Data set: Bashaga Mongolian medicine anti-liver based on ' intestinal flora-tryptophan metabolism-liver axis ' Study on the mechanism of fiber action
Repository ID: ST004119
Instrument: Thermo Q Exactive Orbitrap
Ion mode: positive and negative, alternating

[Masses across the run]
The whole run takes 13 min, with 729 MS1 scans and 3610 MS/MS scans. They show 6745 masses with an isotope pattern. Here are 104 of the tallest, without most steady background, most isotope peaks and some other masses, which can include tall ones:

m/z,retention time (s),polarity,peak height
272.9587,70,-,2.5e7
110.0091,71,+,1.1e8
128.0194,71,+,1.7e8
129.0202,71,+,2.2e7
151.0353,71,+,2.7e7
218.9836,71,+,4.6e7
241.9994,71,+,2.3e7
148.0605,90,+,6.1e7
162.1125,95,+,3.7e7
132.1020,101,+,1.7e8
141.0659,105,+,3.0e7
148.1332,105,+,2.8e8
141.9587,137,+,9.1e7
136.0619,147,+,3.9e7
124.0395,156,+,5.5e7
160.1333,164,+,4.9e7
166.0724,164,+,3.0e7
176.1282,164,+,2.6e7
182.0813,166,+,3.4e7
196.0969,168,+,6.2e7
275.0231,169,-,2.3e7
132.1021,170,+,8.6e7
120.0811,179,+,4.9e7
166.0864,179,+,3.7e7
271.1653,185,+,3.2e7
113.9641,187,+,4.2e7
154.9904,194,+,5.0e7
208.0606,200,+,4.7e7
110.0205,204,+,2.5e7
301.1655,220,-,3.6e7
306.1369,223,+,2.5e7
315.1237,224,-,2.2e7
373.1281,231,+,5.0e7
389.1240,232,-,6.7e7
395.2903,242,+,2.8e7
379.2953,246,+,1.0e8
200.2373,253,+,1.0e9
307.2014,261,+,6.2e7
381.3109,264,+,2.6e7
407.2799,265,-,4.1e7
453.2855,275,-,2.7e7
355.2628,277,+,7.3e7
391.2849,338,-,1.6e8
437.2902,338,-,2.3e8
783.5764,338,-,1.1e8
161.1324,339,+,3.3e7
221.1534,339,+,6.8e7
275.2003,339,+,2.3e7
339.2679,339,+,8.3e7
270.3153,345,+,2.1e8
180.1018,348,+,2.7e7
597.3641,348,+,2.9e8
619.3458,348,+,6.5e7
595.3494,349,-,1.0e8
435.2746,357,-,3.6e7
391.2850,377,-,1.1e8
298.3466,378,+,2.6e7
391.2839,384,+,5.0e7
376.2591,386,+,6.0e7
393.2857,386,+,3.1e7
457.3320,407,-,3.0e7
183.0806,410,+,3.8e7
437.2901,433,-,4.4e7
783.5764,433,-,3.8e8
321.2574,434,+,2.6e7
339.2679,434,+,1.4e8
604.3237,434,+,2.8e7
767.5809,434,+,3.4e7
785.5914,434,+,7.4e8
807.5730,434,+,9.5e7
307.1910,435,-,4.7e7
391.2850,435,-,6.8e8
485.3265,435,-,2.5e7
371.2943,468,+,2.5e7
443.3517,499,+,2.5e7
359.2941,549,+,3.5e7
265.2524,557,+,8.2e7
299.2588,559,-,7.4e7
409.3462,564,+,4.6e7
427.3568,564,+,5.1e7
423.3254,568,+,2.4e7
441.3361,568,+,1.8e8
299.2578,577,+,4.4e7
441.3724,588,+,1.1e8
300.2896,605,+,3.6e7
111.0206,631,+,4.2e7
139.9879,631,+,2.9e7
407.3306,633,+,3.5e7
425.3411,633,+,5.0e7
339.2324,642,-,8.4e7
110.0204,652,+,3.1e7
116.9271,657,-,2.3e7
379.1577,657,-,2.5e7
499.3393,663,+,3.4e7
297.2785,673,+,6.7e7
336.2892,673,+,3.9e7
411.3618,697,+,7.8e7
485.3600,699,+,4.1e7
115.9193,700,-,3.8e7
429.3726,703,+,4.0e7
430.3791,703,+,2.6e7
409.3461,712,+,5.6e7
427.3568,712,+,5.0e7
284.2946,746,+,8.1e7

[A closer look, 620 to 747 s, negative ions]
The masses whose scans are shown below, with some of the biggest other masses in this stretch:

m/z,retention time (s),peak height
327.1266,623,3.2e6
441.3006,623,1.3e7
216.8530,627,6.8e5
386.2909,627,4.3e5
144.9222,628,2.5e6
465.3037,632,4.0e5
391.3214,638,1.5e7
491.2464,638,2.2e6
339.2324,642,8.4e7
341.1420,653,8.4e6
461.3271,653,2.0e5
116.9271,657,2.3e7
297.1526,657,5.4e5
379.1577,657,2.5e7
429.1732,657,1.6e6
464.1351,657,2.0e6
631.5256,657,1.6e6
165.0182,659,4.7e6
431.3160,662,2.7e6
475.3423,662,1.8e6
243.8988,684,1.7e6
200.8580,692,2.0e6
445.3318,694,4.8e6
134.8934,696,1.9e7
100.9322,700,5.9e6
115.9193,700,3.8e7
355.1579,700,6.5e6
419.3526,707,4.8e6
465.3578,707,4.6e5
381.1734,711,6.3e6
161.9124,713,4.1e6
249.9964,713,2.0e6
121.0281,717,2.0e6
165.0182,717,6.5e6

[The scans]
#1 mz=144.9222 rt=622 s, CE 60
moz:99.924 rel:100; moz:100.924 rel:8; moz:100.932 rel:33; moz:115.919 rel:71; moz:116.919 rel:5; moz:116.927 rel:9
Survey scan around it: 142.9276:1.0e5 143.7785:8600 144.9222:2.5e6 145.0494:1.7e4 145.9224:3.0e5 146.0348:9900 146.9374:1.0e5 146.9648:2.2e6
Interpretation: Likely inorganic or metal-containing ion.

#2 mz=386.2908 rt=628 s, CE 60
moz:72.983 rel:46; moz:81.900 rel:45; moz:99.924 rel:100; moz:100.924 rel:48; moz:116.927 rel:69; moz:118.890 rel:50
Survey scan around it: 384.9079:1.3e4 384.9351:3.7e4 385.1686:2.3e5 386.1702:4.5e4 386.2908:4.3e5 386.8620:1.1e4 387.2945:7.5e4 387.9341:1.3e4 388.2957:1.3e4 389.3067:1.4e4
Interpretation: Ion formula probably C21H40NO5-. This ion alone may not settle the call. Some main peaks are unassigned, so the spectrum may be mixed.

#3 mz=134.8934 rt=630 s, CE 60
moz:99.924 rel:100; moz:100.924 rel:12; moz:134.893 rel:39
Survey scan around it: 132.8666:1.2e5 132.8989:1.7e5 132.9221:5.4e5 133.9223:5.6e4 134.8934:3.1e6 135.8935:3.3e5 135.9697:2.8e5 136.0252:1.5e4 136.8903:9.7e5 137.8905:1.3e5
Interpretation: Likely inorganic or metal-containing ion.

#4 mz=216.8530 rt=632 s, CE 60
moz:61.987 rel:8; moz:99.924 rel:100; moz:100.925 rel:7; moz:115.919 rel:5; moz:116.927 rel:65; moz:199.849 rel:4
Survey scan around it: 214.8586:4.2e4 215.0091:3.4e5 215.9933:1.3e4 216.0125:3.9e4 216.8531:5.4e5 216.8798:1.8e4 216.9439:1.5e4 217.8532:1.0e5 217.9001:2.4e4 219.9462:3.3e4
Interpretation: Likely inorganic or metal-containing ion.

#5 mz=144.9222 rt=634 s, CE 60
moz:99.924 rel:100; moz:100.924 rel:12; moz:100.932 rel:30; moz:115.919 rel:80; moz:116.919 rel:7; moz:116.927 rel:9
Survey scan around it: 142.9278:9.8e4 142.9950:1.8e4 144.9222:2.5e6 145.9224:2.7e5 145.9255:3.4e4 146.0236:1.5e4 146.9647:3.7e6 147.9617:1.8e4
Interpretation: Likely inorganic or metal-containing ion.

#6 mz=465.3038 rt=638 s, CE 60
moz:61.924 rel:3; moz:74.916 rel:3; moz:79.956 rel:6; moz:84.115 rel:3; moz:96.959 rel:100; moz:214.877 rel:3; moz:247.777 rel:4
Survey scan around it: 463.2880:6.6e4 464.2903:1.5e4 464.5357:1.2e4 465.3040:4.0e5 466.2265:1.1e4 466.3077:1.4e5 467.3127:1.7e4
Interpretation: Ion formula C27H45O4S-; adduct and structure open. Some main peaks are unassigned, so the spectrum may be mixed.

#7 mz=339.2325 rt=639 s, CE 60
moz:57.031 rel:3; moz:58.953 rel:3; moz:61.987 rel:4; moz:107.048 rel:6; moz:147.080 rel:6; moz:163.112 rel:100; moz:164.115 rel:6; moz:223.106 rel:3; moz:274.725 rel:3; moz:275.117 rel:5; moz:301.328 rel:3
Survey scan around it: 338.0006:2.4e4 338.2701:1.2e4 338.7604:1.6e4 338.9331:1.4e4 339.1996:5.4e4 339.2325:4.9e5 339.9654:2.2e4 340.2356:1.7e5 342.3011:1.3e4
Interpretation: Tentatively 2,2`-Methylenebis(6-tert-butyl-p-cresol), Cc1cc(Cc2cc(C)cc(C(C)(C)C)c2O)c(O)c(C(C)(C)C)c1 (C23H32O2, [M-H]-).

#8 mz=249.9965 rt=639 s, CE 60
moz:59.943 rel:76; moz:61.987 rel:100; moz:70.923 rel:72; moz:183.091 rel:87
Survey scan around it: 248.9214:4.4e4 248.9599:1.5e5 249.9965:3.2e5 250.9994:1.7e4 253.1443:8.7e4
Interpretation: Likely inorganic or metal-containing ion.

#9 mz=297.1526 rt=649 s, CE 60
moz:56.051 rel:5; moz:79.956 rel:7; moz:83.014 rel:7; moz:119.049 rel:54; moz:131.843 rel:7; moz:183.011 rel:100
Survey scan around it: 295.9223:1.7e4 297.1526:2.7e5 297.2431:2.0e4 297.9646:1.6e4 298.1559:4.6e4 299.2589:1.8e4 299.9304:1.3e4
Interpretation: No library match. No confident formula. Low-mass fragments fit 83.014 C4H3O2-, 56.051 C3H6N-.

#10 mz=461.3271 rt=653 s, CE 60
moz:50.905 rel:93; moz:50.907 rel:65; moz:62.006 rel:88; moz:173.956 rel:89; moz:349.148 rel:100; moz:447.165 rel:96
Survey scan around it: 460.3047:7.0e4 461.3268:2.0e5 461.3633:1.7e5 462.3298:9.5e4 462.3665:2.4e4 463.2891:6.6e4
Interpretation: Ion formula probably C28H45O5-. Some main peaks are unassigned, so the spectrum may be mixed.

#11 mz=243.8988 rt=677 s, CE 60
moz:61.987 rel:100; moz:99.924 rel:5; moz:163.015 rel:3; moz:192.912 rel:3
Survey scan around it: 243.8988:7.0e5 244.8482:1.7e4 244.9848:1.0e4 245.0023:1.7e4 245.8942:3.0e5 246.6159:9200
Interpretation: Likely inorganic or metal-containing ion.

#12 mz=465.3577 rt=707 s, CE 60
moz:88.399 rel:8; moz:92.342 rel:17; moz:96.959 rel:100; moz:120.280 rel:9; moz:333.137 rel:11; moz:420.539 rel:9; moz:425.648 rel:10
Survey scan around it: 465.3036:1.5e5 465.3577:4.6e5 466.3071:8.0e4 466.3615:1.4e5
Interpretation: Ion formula probably C28H49O5-. This ion alone may not settle the call. Some main peaks are unassigned, so the spectrum may be mixed.

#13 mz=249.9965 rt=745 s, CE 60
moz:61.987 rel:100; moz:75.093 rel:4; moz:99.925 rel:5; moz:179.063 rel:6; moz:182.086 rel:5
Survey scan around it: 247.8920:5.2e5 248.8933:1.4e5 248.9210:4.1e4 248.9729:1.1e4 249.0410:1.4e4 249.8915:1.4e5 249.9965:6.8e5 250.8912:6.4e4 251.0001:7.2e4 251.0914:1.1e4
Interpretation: Likely inorganic or metal-containing ion.

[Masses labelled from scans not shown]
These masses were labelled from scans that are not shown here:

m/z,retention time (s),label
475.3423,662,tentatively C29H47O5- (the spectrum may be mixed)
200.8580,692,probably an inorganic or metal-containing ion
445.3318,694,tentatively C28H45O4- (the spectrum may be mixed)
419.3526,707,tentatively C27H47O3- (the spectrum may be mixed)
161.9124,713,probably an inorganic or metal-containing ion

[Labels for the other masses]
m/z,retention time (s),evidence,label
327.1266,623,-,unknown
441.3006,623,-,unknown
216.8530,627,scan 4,probably an inorganic or metal-containing ion
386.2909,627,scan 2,tentatively C21H40NO5- (the spectrum may be mixed)
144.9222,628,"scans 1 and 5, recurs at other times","probably an inorganic or metal-containing ion (perhaps background, or a peak's tail)"
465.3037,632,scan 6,probably C27H45O4S- (the spectrum may be mixed)
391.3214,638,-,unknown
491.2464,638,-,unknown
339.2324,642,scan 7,"tentatively 2,2`-Methylenebis(6-tert-butyl-p-cresol), C23H32O2 [M-H]-, usually a lab contaminant"
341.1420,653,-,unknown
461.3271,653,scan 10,tentatively C28H45O5- (the spectrum may be mixed)
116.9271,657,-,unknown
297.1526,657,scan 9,unknown
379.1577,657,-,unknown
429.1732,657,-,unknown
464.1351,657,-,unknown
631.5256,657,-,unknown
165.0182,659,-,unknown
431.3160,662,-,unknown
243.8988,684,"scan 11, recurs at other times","probably an inorganic or metal-containing ion (perhaps background, or a peak's tail)"
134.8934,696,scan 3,probably an inorganic or metal-containing ion
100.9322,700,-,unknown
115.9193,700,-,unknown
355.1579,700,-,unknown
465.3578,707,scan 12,tentatively C28H49O5- (the spectrum may be mixed)
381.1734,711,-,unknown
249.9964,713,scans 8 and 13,probably an inorganic or metal-containing ion
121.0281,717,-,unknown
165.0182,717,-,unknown